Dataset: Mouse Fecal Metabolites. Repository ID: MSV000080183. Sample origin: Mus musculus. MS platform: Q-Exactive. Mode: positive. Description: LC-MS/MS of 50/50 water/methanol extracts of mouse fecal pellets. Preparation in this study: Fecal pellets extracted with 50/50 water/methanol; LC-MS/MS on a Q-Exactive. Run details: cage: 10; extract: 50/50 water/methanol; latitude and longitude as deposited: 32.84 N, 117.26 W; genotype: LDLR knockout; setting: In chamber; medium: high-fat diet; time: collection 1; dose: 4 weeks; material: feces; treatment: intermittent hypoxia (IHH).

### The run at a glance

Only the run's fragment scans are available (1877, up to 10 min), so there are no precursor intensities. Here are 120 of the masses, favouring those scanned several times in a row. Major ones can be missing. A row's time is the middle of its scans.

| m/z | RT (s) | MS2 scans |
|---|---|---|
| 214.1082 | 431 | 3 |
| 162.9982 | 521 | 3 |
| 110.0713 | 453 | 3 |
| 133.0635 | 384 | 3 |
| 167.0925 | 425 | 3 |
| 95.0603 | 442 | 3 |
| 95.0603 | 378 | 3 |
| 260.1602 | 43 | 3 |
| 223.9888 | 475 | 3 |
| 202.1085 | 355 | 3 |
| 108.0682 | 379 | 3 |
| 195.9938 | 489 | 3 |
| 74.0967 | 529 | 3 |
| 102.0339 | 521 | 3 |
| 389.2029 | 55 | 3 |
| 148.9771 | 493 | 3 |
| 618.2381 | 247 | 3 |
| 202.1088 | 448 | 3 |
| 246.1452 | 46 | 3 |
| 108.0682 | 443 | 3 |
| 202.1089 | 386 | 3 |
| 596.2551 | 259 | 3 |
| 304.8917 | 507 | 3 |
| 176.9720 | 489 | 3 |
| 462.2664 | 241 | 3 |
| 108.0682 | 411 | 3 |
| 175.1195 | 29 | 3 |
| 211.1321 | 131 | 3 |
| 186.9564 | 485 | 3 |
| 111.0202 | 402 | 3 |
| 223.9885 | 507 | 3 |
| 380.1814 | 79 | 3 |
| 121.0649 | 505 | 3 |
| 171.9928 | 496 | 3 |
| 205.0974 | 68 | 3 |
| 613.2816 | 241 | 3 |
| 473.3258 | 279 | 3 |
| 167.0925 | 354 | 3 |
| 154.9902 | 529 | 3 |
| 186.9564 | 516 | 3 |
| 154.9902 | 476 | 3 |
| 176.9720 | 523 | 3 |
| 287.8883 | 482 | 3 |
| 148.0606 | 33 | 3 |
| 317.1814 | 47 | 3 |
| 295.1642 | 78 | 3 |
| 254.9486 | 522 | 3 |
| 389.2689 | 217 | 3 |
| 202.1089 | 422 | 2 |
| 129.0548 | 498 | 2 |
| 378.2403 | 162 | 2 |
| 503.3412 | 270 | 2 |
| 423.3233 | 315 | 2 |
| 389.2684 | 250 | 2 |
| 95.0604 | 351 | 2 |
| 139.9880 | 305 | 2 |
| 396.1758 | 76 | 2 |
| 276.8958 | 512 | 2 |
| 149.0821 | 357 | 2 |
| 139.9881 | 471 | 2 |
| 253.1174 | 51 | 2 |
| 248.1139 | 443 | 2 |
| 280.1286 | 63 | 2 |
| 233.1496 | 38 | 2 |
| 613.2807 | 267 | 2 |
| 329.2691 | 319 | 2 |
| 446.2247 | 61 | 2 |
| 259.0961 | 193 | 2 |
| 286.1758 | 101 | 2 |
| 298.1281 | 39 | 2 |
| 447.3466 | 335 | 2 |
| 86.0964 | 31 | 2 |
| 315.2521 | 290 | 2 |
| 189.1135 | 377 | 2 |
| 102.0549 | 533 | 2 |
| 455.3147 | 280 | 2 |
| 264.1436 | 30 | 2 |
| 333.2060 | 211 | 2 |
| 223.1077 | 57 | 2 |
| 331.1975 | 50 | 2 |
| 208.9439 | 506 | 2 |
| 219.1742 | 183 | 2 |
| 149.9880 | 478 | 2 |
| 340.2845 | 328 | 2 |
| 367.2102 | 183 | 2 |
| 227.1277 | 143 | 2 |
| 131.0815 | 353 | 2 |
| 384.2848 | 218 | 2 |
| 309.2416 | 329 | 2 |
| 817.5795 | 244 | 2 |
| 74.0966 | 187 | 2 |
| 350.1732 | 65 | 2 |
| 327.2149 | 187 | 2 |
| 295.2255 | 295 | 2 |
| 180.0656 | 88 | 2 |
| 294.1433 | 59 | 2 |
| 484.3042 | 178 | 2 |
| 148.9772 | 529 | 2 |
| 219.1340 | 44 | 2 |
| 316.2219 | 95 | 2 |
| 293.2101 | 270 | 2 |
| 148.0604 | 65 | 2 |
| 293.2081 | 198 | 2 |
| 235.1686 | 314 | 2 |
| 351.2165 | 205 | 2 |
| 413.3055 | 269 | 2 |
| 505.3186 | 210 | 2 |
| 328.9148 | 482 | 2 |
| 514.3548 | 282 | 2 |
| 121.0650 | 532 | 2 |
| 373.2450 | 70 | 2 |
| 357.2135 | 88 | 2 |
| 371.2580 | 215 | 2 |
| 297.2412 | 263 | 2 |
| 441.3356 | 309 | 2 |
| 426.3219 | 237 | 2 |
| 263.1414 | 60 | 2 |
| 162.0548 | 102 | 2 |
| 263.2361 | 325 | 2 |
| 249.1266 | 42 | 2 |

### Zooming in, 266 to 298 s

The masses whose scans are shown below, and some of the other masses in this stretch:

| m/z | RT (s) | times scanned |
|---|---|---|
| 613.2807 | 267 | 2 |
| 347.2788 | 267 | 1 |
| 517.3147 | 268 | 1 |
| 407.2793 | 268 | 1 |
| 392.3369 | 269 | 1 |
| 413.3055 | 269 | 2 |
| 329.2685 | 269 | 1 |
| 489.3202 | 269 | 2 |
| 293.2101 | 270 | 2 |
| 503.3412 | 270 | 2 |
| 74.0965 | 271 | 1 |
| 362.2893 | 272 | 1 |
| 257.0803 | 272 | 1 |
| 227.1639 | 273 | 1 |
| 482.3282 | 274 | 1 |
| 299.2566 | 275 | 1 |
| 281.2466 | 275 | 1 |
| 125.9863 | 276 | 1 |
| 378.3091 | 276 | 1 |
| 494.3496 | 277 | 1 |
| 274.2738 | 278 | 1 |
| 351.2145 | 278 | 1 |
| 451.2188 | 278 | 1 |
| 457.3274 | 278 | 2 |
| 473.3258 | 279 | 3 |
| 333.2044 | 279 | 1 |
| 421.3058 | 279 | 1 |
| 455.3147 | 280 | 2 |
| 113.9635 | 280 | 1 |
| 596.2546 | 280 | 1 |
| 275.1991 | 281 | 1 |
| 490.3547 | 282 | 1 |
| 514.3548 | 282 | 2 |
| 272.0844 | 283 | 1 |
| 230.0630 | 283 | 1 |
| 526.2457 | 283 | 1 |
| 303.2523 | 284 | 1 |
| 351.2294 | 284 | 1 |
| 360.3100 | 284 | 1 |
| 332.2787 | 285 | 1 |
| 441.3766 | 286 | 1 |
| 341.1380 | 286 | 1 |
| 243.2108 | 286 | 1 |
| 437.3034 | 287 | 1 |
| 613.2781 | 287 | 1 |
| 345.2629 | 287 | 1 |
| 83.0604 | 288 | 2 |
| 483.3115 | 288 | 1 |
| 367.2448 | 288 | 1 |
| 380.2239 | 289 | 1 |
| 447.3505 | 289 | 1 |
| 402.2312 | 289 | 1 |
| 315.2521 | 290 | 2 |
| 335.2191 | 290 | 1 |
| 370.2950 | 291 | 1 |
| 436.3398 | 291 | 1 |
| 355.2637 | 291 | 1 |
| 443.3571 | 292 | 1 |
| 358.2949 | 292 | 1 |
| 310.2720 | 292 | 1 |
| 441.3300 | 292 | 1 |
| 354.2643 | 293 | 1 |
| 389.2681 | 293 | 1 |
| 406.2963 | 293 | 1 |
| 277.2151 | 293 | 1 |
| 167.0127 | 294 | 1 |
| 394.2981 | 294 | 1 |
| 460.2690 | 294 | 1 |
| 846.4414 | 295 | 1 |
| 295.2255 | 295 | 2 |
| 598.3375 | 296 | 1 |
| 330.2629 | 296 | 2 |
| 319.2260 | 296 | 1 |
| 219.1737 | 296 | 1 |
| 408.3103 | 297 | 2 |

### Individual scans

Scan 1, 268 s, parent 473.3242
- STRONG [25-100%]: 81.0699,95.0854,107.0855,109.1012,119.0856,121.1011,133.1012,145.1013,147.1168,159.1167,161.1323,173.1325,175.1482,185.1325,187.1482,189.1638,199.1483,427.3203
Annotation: Likely formula C29H44O5 ([M+H]+, ion C29H45O5+). Estimated probability 0.92.
Annotated peaks:
  427.3203 C28H43O3+ (loss of CH2O2)
  199.1483 C15H19+
  189.1638 C14H21+
  187.1482 C14H19+
  185.1325 C14H17+
  175.1482 C13H19+
  173.1325 C13H17+
  161.1323 C12H17+
  159.1167 C12H15+
  147.1168 C11H15+
  145.1013 C11H13+
  133.1012 C10H13+
  121.1011 C9H13+
  119.0856 C9H11+
  109.1012 C8H13+
  107.0855 C8H11+
  95.0854 C7H11+
  81.0699 C6H9+

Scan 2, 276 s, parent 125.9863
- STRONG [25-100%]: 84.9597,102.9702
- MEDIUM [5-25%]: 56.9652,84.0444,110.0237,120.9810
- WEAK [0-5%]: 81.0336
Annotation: Probably not a sample metabolite as such: calcium adduct ion, CaC3H4NO2+. Estimated probability 0.65.

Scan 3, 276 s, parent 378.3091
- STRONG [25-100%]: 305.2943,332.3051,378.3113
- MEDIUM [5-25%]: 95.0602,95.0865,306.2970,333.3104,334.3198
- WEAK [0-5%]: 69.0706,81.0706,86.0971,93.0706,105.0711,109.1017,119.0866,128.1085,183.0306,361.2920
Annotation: Likely formula C22H39N3O2 ([M+H]+, ion C22H40N3O2+). Estimated probability 0.80.
Annotated peaks:
  378.3113 C22H40N3O2+ (precursor)
  334.3198 C21H40N3+ (loss of CO2)
  332.3051 C21H38N3+ (loss of CH2O2)
  305.2943 C20H37N2+ (loss of C2H3NO2)
  128.1085 C7H14NO+
  119.0866 C9H11+
  109.1017 C8H13+
  105.0711 C8H9+
  95.0865 C7H11+
  95.0602 C5H7N2+
  93.0706 C7H9+
  86.0971 C5H12N+
  81.0706 C6H9+
  69.0706 C5H9+

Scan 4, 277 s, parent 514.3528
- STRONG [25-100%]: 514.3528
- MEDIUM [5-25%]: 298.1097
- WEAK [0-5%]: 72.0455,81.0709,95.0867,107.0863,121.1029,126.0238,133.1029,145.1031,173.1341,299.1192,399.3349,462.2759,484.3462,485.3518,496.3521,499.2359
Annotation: Tentative composition C31H48NO5+. A better scan would help confirm this.

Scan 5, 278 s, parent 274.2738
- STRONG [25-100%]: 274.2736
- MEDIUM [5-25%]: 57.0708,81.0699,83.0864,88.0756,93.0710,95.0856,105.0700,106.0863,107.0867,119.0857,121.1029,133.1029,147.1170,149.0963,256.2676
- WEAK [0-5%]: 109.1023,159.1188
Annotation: Tentative composition C16H36NO2+.

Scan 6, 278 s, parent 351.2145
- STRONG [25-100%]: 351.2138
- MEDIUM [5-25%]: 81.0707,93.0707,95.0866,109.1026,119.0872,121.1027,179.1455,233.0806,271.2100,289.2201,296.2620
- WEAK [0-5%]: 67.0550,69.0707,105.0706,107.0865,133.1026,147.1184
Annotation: Fragments with one fitting formula: 121.1027 C9H13+, 109.1026 C8H13+, 107.0865 C8H11+, 105.0706 C8H9+, 95.0866 C7H11+, 93.0707 C7H9+, 81.0707 C6H9+, 69.0707 C5H9+, 67.0550 C5H7+.

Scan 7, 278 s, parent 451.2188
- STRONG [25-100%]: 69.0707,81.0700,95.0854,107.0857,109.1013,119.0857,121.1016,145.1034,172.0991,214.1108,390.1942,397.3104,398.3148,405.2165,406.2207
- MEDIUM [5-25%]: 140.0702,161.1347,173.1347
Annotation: Neutral losses: CH2O2 to 405.2165. Fragments with one fitting formula: 121.1016 C9H13+, 119.0857 C9H11+, 109.1013 C8H13+, 107.0857 C8H11+, 81.0700 C6H9+, 69.0707 C5H9+.

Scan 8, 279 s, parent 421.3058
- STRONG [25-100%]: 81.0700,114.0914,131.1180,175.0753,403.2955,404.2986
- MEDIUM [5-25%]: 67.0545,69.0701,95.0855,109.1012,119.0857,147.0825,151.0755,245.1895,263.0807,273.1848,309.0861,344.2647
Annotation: Likely formula C24H40N2O4 ([M+H]+, ion C24H41N2O4+). A better scan would help confirm this. Estimated probability 0.77.
Annotated peaks:
  403.2955 C24H39N2O3+ (loss of H2O)
  273.1848 C18H25O2+
  245.1895 C17H25O+
  175.0753 C11H11O2+
  151.0755 C9H11O2+
  131.1180 C6H15N2O+
  119.0857 C9H11+
  114.0914 C6H12NO+
  109.1012 C8H13+
  95.0855 C7H11+
  81.0700 C6H9+
  69.0701 C5H9+
  67.0545 C5H7+

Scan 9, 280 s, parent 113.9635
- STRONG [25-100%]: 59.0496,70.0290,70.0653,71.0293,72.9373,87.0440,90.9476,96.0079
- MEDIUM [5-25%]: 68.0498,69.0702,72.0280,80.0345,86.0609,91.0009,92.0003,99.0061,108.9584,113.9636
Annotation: Probably not a sample metabolite as such: iron adduct ion, FeC2H4NO+. Estimated probability 0.97.

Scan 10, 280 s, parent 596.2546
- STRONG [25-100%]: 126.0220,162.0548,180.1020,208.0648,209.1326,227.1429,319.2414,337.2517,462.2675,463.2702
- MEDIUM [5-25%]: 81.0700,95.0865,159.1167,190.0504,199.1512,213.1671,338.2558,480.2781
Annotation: Tentatively 3-Sulfocholyltaurine, CC(CCC(=O)NCCS(=O)(=O)O)C1CCC2C3C(O)CC4CC(OS(=O)(=O)O)CCC4(C)C3CC(O)C12C or a related isomer (C26H45NO10S2, [M+H]+). Estimated probability 0.52. Class: Steroids and steroid derivatives.
Annotated peaks:
  337.2517 C24H33O+
  319.2414 C24H31+
  227.1429 C16H19O+
  213.1671 C13H25S+
  209.1326 C16H17+
  208.0648 C7H14NO4S+
  199.1512 C12H23S+
  190.0504 C10H8NO3+
  180.1020 C10H14NO2+
  162.0548 C9H8NO2+
  159.1167 C12H15+
  126.0220 C2H8NO3S+
  95.0865 C7H11+
  81.0700 C6H9+
Possible structures for C26H45NO10S2 [M+H]+ (probability):
  3-Sulfocholyltaurine, CC(CCC(=O)NCCS(=O)(=O)O)C1CCC2C3C(O)CC4CC(OS(=O)(=O)O)CCC4(C)C3CC(O)C12C, p=0.40
  CC(CCC(=O)NCCS(=O)(=O)O)C1CCC2C3C(OS(=O)(=O)O)CC4CC(O)CCC4(C)C3CC(O)C12C, p=0.13
  CC(CCC(=O)NCCS(=O)(=O)O)C1CCC2C3C(OS(=O)(=O)O)C(O)C4CC(O)CCC4(C)C3CCC12C, p=0.06
  not listed, p=0.41

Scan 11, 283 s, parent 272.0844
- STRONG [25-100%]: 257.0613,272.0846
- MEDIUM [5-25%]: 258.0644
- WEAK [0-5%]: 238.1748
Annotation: Candidate ion formulas, none certain: C14H14N3OS+ 0.59; C16H15ClNO+ 0.14. If right, neutral C14H13N3OS, [M+H]+.

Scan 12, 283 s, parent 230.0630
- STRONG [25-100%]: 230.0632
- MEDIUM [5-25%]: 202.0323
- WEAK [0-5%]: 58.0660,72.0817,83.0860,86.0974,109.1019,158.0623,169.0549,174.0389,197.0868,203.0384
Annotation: Likely formula C13H11NOS ([M+H]+, ion C13H12NOS+). Estimated probability 0.89.
Annotated peaks:
  230.0632 C13H12NOS+ (precursor)
  202.0323 C11H8NOS+ (loss of C2H4)
Possible structures for C13H11NOS [M+H]+ (probability):
  CCN1C(=O)c2cccc3c(S)ccc1c23 (in silico), p=0.13
  not listed, p=0.87

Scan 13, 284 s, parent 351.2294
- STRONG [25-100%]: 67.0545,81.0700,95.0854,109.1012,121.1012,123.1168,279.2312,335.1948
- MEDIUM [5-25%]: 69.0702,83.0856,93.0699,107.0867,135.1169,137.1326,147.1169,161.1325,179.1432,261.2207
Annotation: Tentative composition C24H31O2+. May be an in-source fragment. Estimated probability 0.58.
Annotated peaks:
  179.1432 C12H19O+
  161.1325 C12H17+
  147.1169 C11H15+
  137.1326 C10H17+
  135.1169 C10H15+
  123.1168 C9H15+
  121.1012 C9H13+
  109.1012 C8H13+
  107.0867 C8H11+
  95.0854 C7H11+
  93.0699 C7H9+
  83.0856 C6H11+
  81.0700 C6H9+
  69.0702 C5H9+
  67.0545 C5H7+

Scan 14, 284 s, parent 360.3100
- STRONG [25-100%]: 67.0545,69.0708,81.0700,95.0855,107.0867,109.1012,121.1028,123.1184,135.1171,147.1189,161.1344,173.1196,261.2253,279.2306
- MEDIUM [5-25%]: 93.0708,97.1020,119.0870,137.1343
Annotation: Likely formula C20H38O4 ([M+NH4]+, ion C20H42NO4+). Estimated probability 0.87.
Annotated peaks:
  279.2306 C18H31O2+
  135.1171 C10H15+
  119.0870 C9H11+
  109.1012 C8H13+
  107.0867 C8H11+
  97.1020 C7H13+
  95.0855 C7H11+
  93.0708 C7H9+
  81.0700 C6H9+
  69.0708 C5H9+
  67.0545 C5H7+

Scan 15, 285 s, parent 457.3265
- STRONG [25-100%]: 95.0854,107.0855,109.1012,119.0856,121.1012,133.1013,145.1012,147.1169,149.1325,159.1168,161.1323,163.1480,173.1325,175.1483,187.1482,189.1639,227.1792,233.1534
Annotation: Tentative composition C29H45O4+. A better scan would help confirm this. Estimated probability 0.82.
Annotated peaks:
  233.1534 C15H21O2+
  227.1792 C17H23+
  189.1639 C14H21+
  187.1482 C14H19+
  175.1483 C13H19+
  173.1325 C13H17+
  163.1480 C12H19+
  161.1323 C12H17+
  159.1168 C12H15+
  149.1325 C11H17+
  147.1169 C11H15+
  145.1012 C11H13+
  133.1013 C10H13+
  121.1012 C9H13+
  119.0856 C9H11+
  109.1012 C8H13+
  107.0855 C8H11+
  95.0854 C7H11+

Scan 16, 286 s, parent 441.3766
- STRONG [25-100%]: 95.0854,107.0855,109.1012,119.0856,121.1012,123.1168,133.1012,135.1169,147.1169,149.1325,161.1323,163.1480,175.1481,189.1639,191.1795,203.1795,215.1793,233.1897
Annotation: Tentative composition C30H49O2+. A better scan would help confirm this. Estimated probability 0.71.
Annotated peaks:
  233.1897 C16H25O+
  215.1793 C16H23+
  203.1795 C15H23+
  191.1795 C14H23+
  189.1639 C14H21+
  175.1481 C13H19+
  163.1480 C12H19+
  161.1323 C12H17+
  149.1325 C11H17+
  147.1169 C11H15+
  135.1169 C10H15+
  133.1012 C10H13+
  123.1168 C9H15+
  121.1012 C9H13+
  119.0856 C9H11+
  109.1012 C8H13+
  107.0855 C8H11+
  95.0854 C7H11+

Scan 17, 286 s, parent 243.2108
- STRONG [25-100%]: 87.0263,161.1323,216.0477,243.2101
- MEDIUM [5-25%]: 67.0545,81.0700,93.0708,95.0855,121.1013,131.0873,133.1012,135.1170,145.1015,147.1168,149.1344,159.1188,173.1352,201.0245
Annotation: Fragments with one fitting formula: 147.1168 C11H15+, 145.1015 C11H13+, 135.1170 C10H15+, 133.1012 C10H13+, 121.1013 C9H13+, 95.0855 C7H11+, 93.0708 C7H9+, 81.0700 C6H9+, 67.0545 C5H7+.

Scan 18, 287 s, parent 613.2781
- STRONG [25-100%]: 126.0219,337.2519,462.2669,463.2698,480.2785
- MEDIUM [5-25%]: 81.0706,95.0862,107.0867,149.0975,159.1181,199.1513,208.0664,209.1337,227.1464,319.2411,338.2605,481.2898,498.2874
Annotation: Tentatively 3-Sulfocholyltaurine, CC(CCC(=O)NCCS(=O)(=O)O)C1CCC2C3C(O)CC4CC(OS(=O)(=O)O)CCC4(C)C3CC(O)C12C or a related isomer (C26H45NO10S2, [M+NH4]+). Estimated probability 0.52. Class: Steroids and steroid derivatives.
Annotated peaks:
  227.1464 C13H23OS+
  199.1513 C12H23S+
  159.1181 C12H15+
  149.0975 C10H13O+
  126.0219 C2H8NO3S+
  107.0867 C8H11+
  95.0862 C7H11+
  81.0706 C6H9+
Possible structures for C26H45NO10S2 [M+NH4]+ (probability):
  3-Sulfocholyltaurine, CC(CCC(=O)NCCS(=O)(=O)O)C1CCC2C3C(O)CC4CC(OS(=O)(=O)O)CCC4(C)C3CC(O)C12C, p=0.28
  CC(CCC(=O)NCCS(=O)(=O)O)C1CCC2C3C(OS(=O)(=O)O)CC4CC(O)CCC4(C)C3CC(O)C12C, p=0.14
  CC(CCC(=O)NCCS(=O)(=O)O)C1CCC2C3C(O)CC4CC(O)CCC4(C)C3CC(OS(=O)(=O)O)C12C (in silico), p=0.03
  not listed, p=0.55

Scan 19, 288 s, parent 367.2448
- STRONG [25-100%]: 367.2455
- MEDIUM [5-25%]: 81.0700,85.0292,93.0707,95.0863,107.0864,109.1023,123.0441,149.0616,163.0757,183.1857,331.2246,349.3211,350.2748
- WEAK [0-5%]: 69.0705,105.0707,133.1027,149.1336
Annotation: Tentative composition C19H36NaO5+. This ion alone may not settle the call. Estimated probability 0.58.
Annotated peaks:
  367.2455 C19H36NaO5+ (precursor)
  163.0757 C10H11O2+
  149.1336 C11H17+
  133.1027 C10H13+
  123.0441 C7H7O2+
  109.1023 C8H13+
  107.0864 C8H11+
  105.0707 C8H9+
  95.0863 C7H11+
  93.0707 C7H9+
  85.0292 C4H5O2+
  81.0700 C6H9+
  69.0705 C5H9+

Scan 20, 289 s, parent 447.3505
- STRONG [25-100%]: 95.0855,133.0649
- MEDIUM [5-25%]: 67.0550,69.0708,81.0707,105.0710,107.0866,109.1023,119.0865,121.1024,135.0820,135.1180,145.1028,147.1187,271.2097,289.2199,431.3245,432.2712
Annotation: Tentative composition C28H47O4+. A better scan would help confirm this. Estimated probability 0.75.
Annotated peaks:
  135.1180 C10H15+
  133.0649 C9H9O+
  121.1024 C9H13+
  119.0865 C9H11+
  109.1023 C8H13+
  107.0866 C8H11+
  105.0710 C8H9+
  95.0855 C7H11+
  81.0707 C6H9+
  69.0708 C5H9+
  67.0550 C5H7+

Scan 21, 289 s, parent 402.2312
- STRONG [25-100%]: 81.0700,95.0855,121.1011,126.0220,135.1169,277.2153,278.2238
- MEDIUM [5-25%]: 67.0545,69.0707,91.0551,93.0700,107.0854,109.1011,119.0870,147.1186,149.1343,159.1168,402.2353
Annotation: Tentatively the lipid FA 18:3;O amide of taurine (C20H35NO5S, [M+H]+). Estimated probability 0.61.
Annotated peaks:
  402.2353 C20H36NO5S+ (precursor)
  277.2153 C18H29O2+
  159.1168 C12H15+
  135.1169 C10H15+
  126.0220 C2H8NO3S+
  121.1011 C9H13+
  119.0870 C9H11+
  109.1011 C8H13+
  107.0854 C8H11+
  95.0855 C7H11+
  93.0700 C7H9+
  91.0551 C7H7+
  81.0700 C6H9+
  69.0707 C5H9+
  67.0545 C5H7+

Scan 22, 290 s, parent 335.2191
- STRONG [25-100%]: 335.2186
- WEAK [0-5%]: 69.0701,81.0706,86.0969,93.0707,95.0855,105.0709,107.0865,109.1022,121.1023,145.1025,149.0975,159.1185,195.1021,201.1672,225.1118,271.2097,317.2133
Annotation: Fragments with one fitting formula: 121.1023 C9H13+, 109.1022 C8H13+, 107.0865 C8H11+, 105.0709 C8H9+, 95.0855 C7H11+, 93.0707 C7H9+, 86.0969 C5H12N+, 81.0706 C6H9+, 69.0701 C5H9+.

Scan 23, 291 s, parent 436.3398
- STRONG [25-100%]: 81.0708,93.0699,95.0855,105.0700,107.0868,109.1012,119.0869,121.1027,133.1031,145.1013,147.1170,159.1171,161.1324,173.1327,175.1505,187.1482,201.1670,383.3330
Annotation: Ion formula C26H46NO4+; adduct and structure open. A better scan would help confirm this. Estimated probability 0.91.
Annotated peaks:
  187.1482 C14H19+
  173.1327 C13H17+
  161.1324 C12H17+
  159.1171 C12H15+
  147.1170 C11H15+
  145.1013 C11H13+
  121.1027 C9H13+
  119.0869 C9H11+
  109.1012 C8H13+
  107.0868 C8H11+
  105.0700 C8H9+
  95.0855 C7H11+
  93.0699 C7H9+
  81.0708 C6H9+

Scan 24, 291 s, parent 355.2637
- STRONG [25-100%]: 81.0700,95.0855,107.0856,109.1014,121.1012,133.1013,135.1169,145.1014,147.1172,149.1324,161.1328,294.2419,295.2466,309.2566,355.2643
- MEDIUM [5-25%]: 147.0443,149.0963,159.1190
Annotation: Neutral losses: CH2O2 to 309.2566. Fragments with one fitting formula: 161.1328 C12H17+, 147.1172 C11H15+, 145.1014 C11H13+, 135.1169 C10H15+, 133.1013 C10H13+, 121.1012 C9H13+, 109.1014 C8H13+, 107.0856 C8H11+, 95.0855 C7H11+, 81.0700 C6H9+.

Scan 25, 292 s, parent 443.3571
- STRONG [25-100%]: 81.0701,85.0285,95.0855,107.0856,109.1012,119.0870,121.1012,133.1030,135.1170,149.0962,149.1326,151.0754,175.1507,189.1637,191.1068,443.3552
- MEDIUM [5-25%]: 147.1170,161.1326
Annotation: Candidate ion formulas, none certain: C26H51O3S+ 0.14. Fragments with one fitting formula: 161.1326 C12H17+, 149.1326 C11H17+, 147.1170 C11H15+, 135.1170 C10H15+, 121.1012 C9H13+, 109.1012 C8H13+, 107.0856 C8H11+, 85.0285 C4H5O2+, 81.0701 C6H9+.

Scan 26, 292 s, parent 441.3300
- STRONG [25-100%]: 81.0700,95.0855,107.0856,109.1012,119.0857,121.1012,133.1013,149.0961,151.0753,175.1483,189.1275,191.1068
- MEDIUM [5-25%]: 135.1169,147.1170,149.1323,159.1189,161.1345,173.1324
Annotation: Fragments with one fitting formula: 147.1170 C11H15+, 135.1169 C10H15+, 133.1013 C10H13+, 121.1012 C9H13+, 119.0857 C9H11+, 109.1012 C8H13+, 107.0856 C8H11+, 81.0700 C6H9+.

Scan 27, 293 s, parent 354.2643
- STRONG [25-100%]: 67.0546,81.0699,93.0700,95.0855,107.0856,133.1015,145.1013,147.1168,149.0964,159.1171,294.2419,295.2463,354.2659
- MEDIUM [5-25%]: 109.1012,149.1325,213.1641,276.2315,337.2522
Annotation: Likely formula C20H35NO4 ([M+H]+, ion C20H36NO4+). Estimated probability 0.75.
Annotated peaks:
  354.2659 C20H36NO4+ (precursor)
  294.2419 C18H32NO2+ (loss of C2H4O2)
  276.2315 C18H30NO+ (loss of C2H6O3)
  159.1171 C12H15+
  149.1325 C11H17+
  149.0964 C10H13O+
  147.1168 C11H15+
  145.1013 C11H13+
  133.1015 C10H13+
  109.1012 C8H13+
  107.0856 C8H11+
  95.0855 C7H11+
  93.0700 C7H9+
  81.0699 C6H9+
  67.0546 C5H7+

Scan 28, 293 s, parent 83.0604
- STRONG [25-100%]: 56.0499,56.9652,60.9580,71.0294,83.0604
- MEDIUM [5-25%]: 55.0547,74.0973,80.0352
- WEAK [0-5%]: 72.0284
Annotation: [M+H]+ of C4H6N2; best candidate, uncertain: Fomepizole, Cc1cn[nH]c1.

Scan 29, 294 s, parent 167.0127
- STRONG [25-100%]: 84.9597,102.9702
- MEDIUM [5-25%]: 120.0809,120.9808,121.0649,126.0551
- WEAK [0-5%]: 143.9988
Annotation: Probably not a sample metabolite as such: calcium adduct ion, CaC5H7N2O2+. A better scan would help confirm this. Estimated probability 0.83.

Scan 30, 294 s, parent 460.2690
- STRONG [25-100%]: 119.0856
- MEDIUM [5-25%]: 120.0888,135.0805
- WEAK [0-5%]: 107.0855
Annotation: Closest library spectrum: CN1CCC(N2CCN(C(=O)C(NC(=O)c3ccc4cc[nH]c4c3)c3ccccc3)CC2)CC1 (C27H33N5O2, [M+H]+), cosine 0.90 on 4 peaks; too weak to name it. Fragments with one fitting formula: 119.0856 C9H11+.

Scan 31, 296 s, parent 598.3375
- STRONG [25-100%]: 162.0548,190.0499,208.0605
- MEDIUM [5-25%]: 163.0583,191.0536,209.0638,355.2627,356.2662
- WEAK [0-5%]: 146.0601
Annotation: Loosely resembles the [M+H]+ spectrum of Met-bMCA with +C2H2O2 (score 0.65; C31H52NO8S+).

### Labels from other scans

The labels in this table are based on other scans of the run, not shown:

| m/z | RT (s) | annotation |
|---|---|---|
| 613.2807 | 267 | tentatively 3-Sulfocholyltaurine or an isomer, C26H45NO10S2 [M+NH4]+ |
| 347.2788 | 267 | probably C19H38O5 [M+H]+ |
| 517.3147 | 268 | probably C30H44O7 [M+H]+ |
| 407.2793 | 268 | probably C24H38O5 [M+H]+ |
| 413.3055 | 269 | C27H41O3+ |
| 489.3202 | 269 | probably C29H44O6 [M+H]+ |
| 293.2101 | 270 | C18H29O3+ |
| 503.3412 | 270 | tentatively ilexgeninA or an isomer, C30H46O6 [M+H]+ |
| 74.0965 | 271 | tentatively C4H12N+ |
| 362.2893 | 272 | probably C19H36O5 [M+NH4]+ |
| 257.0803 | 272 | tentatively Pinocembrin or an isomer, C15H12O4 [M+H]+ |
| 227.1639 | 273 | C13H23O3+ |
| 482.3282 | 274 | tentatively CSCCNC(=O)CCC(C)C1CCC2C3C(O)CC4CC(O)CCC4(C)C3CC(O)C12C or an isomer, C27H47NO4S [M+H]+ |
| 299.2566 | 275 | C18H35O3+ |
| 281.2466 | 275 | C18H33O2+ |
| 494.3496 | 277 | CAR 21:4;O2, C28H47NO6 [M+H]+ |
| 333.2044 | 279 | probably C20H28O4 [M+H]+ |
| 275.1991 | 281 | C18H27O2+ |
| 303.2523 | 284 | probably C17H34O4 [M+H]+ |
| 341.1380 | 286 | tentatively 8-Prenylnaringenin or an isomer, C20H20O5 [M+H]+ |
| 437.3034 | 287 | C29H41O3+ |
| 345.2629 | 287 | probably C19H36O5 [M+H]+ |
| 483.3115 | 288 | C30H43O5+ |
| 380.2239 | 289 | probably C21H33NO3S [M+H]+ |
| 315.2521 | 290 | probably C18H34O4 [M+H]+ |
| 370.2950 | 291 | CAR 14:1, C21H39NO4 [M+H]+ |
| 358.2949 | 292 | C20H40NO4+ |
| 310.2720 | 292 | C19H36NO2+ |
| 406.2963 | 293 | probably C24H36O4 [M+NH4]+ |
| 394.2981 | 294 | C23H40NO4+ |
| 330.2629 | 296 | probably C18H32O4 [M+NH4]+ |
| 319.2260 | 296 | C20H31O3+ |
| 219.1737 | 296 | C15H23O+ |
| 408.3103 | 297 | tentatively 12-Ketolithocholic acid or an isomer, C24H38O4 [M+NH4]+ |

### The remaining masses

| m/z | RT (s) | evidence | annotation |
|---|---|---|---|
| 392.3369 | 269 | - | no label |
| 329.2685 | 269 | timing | probably [M+H-H2O]+ of the molecule that gives 347.2788 (C19H38O5) |
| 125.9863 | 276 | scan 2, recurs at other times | probably a calcium adduct ion (perhaps background, or a peak's tail) |
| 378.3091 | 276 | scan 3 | probably C22H39N3O2 [M+H]+ |
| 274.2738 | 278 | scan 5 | tentatively C16H36NO2+ |
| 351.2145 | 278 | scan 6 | no label |
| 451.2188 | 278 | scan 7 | no label |
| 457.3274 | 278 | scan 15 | tentatively C29H45O4+ |
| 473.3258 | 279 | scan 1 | probably C29H44O5 [M+H]+ |
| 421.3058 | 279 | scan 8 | probably C24H40N2O4 [M+H]+ |
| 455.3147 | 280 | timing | probably [M+H-H2O]+ of the molecule that gives 473.3258 (C29H44O5) |
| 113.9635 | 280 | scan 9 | probably an iron adduct ion |
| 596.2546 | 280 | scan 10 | tentatively 3-Sulfocholyltaurine or an isomer, C26H45NO10S2 [M+H]+ |
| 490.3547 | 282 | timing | probably [M+NH4]+ of the molecule that gives 473.3258 (C29H44O5) |
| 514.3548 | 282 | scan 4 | tentatively C31H48NO5+ |
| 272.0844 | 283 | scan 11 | no label |
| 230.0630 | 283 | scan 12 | probably C13H11NOS [M+H]+ |
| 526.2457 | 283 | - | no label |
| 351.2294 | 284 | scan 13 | tentatively C24H31O2+ |
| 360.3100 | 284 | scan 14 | probably C20H38O4 [M+NH4]+ |
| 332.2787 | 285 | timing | probably [M+NH4]+ of the molecule that gives 315.2521 (C18H34O4) |
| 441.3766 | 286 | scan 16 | tentatively C30H49O2+ |
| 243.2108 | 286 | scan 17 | no label |
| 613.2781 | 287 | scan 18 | tentatively 3-Sulfocholyltaurine or an isomer, C26H45NO10S2 [M+NH4]+ |
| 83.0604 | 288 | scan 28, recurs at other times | tentatively Fomepizole, C4H6N2 [M+H]+ (perhaps background, or a peak's tail) |
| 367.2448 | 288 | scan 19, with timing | probably [M+Na]+ of the molecule that gives 345.2629 (C19H36O5) |
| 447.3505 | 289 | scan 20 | tentatively C28H47O4+ |
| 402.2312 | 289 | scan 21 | tentatively FA 18:3;O amide of taurine, C20H35NO5S [M+H]+ |
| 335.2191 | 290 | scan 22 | no label |
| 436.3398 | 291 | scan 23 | probably C26H46NO4+ |
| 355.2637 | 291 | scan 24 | no label |
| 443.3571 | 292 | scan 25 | no label |
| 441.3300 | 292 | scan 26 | no label |
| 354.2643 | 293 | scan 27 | probably C20H35NO4 [M+H]+ |
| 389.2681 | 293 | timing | probably [M+H]+ of the molecule that gives 406.2963 (C24H36O4) |
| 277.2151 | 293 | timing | probably [M+H-2H2O]+ of the molecule that gives 330.2629 (C18H32O4) |
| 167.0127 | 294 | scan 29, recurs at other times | probably a calcium adduct ion (perhaps background, or a peak's tail) |
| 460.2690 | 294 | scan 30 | no label |
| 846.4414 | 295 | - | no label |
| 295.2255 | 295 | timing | probably [M+H-H2O]+ of the molecule that gives 330.2629 (C18H32O4) |
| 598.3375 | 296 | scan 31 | no label |

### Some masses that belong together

- At 267 s, 2 masses probably come from one molecule, C19H38O5: 347.2788 [M+H]+ and 329.2685 [M+H-H2O]+.
- At 279 s, 3 masses probably come from one molecule, C29H44O5: 473.3258 [M+H]+, 490.3547 [M+NH4]+ and 455.3147 [M+H-H2O]+.
- At 287 s, 2 masses probably come from one molecule, C19H36O5: 345.2629 [M+H]+ and 367.2448 [M+Na]+.
- At 290 s, 2 masses probably come from one molecule, C18H34O4: 315.2521 [M+H]+ and 332.2787 [M+NH4]+.
- At 293 s, 2 masses probably come from one molecule, C24H36O4: 406.2963 [M+NH4]+ and 389.2681 [M+H]+.
- At 296 s, 3 masses probably come from one molecule, C18H32O4: 330.2629 [M+NH4]+, 295.2255 [M+H-H2O]+ and 277.2151 [M+H-2H2O]+.